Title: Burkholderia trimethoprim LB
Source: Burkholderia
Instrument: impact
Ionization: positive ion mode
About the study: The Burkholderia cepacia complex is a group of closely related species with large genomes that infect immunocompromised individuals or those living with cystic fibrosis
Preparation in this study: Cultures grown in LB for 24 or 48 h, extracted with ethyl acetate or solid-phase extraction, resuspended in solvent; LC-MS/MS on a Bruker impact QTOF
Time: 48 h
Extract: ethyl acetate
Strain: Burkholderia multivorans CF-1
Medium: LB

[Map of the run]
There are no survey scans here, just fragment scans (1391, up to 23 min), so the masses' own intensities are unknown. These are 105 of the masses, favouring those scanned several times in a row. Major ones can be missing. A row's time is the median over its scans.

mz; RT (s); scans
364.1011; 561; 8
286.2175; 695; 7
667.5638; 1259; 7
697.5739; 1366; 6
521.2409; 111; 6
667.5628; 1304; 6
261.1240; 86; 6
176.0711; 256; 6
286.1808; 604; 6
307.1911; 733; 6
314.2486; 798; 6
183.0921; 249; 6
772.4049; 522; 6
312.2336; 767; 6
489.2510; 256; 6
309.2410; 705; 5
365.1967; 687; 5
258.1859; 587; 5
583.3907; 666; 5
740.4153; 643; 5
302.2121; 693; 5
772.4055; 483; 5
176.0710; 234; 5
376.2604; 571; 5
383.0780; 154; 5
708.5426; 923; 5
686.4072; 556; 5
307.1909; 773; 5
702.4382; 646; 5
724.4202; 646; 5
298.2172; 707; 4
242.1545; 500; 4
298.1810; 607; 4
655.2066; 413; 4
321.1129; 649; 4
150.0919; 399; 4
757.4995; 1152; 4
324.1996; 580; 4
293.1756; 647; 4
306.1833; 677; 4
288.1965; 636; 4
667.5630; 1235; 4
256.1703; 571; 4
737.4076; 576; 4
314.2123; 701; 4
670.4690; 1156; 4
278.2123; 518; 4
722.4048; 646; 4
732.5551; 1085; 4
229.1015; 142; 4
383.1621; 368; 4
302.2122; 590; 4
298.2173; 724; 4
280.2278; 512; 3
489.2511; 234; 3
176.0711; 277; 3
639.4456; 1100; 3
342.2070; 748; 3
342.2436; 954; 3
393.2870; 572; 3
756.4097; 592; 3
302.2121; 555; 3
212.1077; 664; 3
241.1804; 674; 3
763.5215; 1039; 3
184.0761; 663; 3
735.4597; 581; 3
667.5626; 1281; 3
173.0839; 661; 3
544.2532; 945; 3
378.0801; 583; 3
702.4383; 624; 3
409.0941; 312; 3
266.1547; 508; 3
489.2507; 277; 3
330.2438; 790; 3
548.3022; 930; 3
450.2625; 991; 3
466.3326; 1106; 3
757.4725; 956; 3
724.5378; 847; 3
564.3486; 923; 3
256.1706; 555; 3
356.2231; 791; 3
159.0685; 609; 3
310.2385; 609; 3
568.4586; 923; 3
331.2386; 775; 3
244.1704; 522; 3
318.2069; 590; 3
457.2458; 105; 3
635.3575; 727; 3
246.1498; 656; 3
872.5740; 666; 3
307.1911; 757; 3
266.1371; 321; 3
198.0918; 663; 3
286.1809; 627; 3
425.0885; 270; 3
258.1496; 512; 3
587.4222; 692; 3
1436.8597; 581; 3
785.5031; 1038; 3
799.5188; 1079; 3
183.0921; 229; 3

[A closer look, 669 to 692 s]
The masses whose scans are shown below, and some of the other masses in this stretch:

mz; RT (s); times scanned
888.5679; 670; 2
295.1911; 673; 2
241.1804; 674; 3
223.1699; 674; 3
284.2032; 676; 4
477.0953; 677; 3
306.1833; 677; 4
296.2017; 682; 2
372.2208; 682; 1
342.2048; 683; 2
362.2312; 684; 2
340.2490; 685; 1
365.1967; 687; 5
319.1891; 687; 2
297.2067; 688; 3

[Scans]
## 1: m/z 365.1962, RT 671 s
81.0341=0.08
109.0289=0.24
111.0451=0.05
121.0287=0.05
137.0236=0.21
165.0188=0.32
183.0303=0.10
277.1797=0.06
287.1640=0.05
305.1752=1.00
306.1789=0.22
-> C20H29O6+; most likely C20H28O6 as [M+H]+. No structure assigned. Confidence 0.90.
Annotated peaks:
81.0341 C5H5O+
109.0289 C6H5O2+
111.0451 C6H7O2+
121.0287 C7H5O2+
137.0236 C7H5O3+
165.0188 C8H5O4+
277.1797 C17H25O3+ (C3H4O3 lost)
287.1640 C18H23O3+ (C2H6O3 lost)
305.1752 C18H25O4+ (C2H4O2 lost)

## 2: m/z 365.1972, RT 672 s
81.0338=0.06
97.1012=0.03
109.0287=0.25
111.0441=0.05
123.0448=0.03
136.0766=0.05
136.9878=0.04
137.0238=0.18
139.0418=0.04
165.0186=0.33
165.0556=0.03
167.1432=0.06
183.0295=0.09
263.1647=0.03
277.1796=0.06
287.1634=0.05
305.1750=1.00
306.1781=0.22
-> C20H29O6+; most likely C20H28O6 as [M+H]+. No structure assigned. Confidence 0.89.
Annotated peaks:
81.0338 C5H5O+
109.0287 C6H5O2+
111.0441 C6H7O2+
137.0238 C7H5O3+
165.0186 C8H5O4+
167.1432 C11H19O+
183.0295 C8H7O5+
277.1796 C17H25O3+ (C3H4O3 lost)
287.1634 C18H23O3+ (C2H6O3 lost)
305.1750 C18H25O4+ (C2H4O2 lost)

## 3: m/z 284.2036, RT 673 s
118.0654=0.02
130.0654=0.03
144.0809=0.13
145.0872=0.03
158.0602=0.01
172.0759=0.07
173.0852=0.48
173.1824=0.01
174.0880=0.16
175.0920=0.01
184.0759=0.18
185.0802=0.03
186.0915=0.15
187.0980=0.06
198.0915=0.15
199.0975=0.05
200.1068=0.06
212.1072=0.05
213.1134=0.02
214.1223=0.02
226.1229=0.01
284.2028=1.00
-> No confident match or formula.

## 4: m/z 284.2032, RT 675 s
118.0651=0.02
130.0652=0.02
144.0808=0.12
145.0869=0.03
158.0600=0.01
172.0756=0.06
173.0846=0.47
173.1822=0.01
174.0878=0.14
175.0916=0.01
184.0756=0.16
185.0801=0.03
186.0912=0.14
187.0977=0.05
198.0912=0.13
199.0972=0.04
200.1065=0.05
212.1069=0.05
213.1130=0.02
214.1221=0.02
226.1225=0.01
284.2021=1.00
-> Unassigned.

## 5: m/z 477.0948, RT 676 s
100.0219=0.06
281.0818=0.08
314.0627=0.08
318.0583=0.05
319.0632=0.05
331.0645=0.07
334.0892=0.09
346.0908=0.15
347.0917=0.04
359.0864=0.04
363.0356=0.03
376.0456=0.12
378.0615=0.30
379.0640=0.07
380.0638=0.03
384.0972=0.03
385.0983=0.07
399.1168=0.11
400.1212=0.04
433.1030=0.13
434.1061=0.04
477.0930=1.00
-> Tentative composition C25H21N2O4S2+. Confidence 0.58.
Annotated peaks:
100.0219 C4H6NS+
281.0818 C17H13O4+
314.0627 C20H12NOS+
318.0583 C19H12NO2S+
334.0892 C20H16NO2S+
346.0908 C21H16NO2S+
359.0864 C21H15N2O2S+
376.0456 C21H14NO2S2+
378.0615 C21H16NO2S2+ (C4H5NO2 lost)
399.1168 C24H19N2O2S+ (CH2O2S lost)
433.1030 C24H21N2O2S2+ (CO2 lost)
477.0930 C25H21N2O4S2+ precursor

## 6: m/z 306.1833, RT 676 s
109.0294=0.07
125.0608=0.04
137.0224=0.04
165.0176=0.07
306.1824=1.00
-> Composition C19H25NNaO+; not identified further. Another ion of the same compound would help confirm this.

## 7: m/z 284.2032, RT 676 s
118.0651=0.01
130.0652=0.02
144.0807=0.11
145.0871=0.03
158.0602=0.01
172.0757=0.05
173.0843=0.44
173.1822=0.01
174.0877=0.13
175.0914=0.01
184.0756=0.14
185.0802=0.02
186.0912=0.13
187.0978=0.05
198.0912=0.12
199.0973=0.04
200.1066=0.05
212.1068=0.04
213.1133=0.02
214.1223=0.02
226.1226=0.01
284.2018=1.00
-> No confident match or formula.

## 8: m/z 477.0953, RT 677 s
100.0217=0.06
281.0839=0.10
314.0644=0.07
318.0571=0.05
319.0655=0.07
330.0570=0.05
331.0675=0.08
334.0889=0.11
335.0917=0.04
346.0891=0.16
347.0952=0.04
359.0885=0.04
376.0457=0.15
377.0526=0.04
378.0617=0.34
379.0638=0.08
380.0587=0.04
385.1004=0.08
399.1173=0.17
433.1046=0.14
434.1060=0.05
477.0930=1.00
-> Tentative composition C25H21N2O4S2+. Confidence 0.58.
Annotated peaks:
100.0217 C4H6NS+
319.0655 C19H13NO2S+•
331.0675 C20H13NO2S+•
334.0889 C20H16NO2S+
346.0891 C21H16NO2S+
376.0457 C21H14NO2S2+
378.0617 C21H16NO2S2+ (C4H5NO2 lost)
385.1004 C23H17N2O2S+ (C2H4O2S lost)
399.1173 C24H19N2O2S+ (CH2O2S lost)
433.1046 C24H21N2O2S2+ (CO2 lost)
477.0930 C25H21N2O4S2+ precursor

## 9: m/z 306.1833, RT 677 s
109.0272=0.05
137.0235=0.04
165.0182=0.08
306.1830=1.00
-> [M+Na]+ of C19H25NO; best candidate, uncertain: 3-methyl-2-[(E)-non-2-enyl]-1H-quinolin-4-one, CCCCCCC=CCc1[nH]c2ccccc2c(=O)c1C. Confidence 0.56. Likely class: Quinolines and derivatives. Another ion of the same compound would help confirm this.

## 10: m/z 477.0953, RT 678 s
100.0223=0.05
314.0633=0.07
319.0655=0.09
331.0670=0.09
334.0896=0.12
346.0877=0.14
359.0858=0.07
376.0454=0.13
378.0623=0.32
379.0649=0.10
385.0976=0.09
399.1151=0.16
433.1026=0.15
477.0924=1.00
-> Tentative composition C25H21N2O4S2+. Confidence 0.58.
Annotated peaks:
100.0223 C4H6NS+
314.0633 C20H12NOS+
319.0655 C19H13NO2S+•
331.0670 C20H13NO2S+•
334.0896 C20H16NO2S+
359.0858 C21H15N2O2S+
376.0454 C21H14NO2S2+
378.0623 C21H16NO2S2+ (C4H5NO2 lost)
399.1151 C24H19N2O2S+ (CH2O2S lost)
477.0924 C25H21N2O4S2+ precursor

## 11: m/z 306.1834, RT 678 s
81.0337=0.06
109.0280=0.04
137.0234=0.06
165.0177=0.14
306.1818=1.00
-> [M+Na]+ of C19H25NO; best candidate, uncertain: 3-methyl-2-[(E)-non-2-enyl]-1H-quinolin-4-one, CCCCCCC=CCc1[nH]c2ccccc2c(=O)c1C. Confidence 0.56. Likely class: Quinolines and derivatives. Another ion of the same compound would help confirm this.
Annotated peaks:
81.0337 C5H5O+
306.1818 C19H25NNaO+ precursor

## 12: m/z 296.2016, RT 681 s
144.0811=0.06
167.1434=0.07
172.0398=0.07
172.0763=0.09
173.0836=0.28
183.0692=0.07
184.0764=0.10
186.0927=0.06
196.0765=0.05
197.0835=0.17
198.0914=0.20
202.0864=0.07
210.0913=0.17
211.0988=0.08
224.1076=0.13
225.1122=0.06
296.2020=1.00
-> The ion is best explained as C20H26NO+.
Annotated peaks:
144.0811 C10H10N+
167.1434 C11H19O+
172.0763 C11H10NO+
173.0836 C11H11NO+•
184.0764 C12H10NO+
196.0765 C13H10NO+
197.0835 C13H11NO+•
198.0914 C13H12NO+ (C7H14 lost)
210.0913 C14H12NO+ (C6H14 lost)
211.0988 C14H13NO+•
224.1076 C15H14NO+ (C5H12 lost)
296.2020 C20H26NO+ precursor

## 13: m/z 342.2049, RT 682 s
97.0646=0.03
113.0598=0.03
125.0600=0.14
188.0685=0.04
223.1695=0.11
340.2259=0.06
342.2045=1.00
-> C19H29NNaO3+; most likely C19H29NO3 as [M+Na]+. No structure assigned. Confidence 0.76.
Annotated peaks:
97.0646 C6H9O+
113.0598 C6H9O2+
125.0600 C7H9O2+
188.0685 C9H11NNaO2+
223.1695 C14H23O2+
342.2045 C19H29NNaO3+ precursor

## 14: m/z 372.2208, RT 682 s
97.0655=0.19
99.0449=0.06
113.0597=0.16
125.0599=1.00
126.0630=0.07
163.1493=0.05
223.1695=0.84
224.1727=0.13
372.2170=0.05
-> Small ions: 125.0599 C7H9O2+, 113.0597 C6H9O2+. Candidate ion formulas, none certain: C19H34NO4S+, score 0.26.

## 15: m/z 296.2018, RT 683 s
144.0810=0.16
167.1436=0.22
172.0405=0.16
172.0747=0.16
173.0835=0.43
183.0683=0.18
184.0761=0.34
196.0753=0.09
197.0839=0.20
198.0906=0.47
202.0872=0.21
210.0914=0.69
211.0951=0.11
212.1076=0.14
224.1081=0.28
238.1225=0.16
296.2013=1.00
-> Small ions: 144.0810 C10H10N+.

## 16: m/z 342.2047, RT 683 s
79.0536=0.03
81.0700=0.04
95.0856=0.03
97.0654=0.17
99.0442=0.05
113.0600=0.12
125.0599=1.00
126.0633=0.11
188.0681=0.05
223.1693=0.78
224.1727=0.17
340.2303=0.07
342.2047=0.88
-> C19H29NNaO3+; most likely C19H29NO3 as [M+Na]+. No structure assigned. Confidence 0.77.
Annotated peaks:
97.0654 C6H9O+
99.0442 C5H7O2+
113.0600 C6H9O2+
125.0599 C7H9O2+
188.0681 C9H11NNaO2+
223.1693 C14H23O2+
342.2047 C19H29NNaO3+ precursor

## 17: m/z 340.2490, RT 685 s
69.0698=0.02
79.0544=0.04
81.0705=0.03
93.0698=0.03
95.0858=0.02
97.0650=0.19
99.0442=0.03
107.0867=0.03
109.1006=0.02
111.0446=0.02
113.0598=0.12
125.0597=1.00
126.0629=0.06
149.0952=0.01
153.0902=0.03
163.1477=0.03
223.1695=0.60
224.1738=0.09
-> Composition C19H34NO4+; not identified further. Confidence 0.99.
Annotated peaks:
79.0544 C6H7+
97.0650 C6H9O+
113.0598 C6H9O2+
125.0597 C7H9O2+
223.1695 C14H23O2+

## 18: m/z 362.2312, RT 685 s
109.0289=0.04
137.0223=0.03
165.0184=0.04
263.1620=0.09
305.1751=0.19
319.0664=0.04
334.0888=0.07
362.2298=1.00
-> Composition C19H33NNaO4+; not identified further. Another ion of the same compound would help confirm this.

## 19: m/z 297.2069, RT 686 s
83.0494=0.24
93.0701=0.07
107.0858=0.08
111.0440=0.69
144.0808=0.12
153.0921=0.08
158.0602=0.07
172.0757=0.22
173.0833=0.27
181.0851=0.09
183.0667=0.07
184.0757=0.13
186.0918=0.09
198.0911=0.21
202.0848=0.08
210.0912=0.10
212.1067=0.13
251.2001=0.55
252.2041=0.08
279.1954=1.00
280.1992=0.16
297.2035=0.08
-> C17H29O4+; most likely C17H28O4 as [M+H]+. No structure assigned. This scan alone may not settle the call. Confidence 0.87.
Annotated peaks:
83.0494 C5H7O+
93.0701 C7H9+
107.0858 C8H11+
111.0440 C6H7O2+
153.0921 C9H13O2+
181.0851 C10H13O3+
251.2001 C16H27O2+ (CH2O2 lost)
279.1954 C17H27O3+ (H2O lost)
297.2035 C17H29O4+ precursor

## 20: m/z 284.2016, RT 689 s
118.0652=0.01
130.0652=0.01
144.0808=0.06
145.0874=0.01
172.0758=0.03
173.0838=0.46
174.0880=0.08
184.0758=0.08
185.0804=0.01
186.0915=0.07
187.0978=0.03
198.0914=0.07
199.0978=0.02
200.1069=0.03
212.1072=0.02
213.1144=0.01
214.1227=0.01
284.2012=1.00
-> [M+H]+ of C19H25NO; best candidate, uncertain: 3-methyl-2-[(E)-non-2-enyl]-1H-quinolin-4-one, CCCCCCC=CCc1[nH]c2ccccc2c(=O)c1C. Confidence 0.62. Likely class: Quinolines and derivatives.
Annotated peaks:
144.0808 C10H10N+
172.0758 C11H10NO+
173.0838 C11H11NO+•
184.0758 C12H10NO+
186.0915 C12H12NO+ (C7H14 lost)
198.0914 C13H12NO+ (C6H14 lost)
200.1069 C13H14NO+ (C6H12 lost)
212.1072 C14H14NO+ (C5H12 lost)
284.2012 C19H26NO+ precursor
Structure candidates for C19H25NO [M+H]+, most likely first:
3-methyl-2-[(E)-non-2-enyl]-1H-quinolin-4-one, CCCCCCC=CCc1[nH]c2ccccc2c(=O)c1C: 62%
2-methyl-3-[(Z)-non-2-enyl]-1H-quinolin-4-one, CCCCCCC=CCc1c(C)[nH]c2ccccc2c1=O: 6%
something else: 32%

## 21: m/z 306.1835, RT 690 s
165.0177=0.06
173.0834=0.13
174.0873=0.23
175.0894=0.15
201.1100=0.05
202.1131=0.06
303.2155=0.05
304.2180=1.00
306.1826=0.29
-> Composition C19H25NNaO+; not identified further. Another ion of the same compound would help confirm this. Some main peaks are unassigned, so the spectrum may be mixed.

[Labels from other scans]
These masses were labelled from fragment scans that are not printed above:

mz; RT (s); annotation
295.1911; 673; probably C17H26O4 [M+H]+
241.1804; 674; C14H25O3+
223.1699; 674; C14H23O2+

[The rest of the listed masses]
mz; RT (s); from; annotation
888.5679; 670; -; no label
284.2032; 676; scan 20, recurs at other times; tentatively 3-methyl-2-[(E)-non-2-enyl]-1H-quinolin-4-one, C19H25NO [M+H]+ (perhaps background, or a peak's tail)
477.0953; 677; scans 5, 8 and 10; tentatively C25H21N2O4S2+
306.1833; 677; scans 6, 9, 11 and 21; tentatively 3-methyl-2-[(E)-non-2-enyl]-1H-quinolin-4-one, C19H25NO [M+Na]+
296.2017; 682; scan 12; C20H26NO+
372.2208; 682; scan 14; no label
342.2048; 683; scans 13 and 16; probably C19H29NO3 [M+Na]+
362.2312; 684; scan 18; probably C19H33NNaO4+
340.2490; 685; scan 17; C19H34NO4+
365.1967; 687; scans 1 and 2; probably C20H28O6 [M+H]+
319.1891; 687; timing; probably [M+Na]+ of the molecule that gives 297.2067 (C17H28O4)
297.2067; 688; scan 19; probably C17H28O4 [M+H]+

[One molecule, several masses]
- At 688 s, 2 masses probably come from one molecule, C17H28O4: 297.2067 [M+H]+ and 319.1891 [M+Na]+.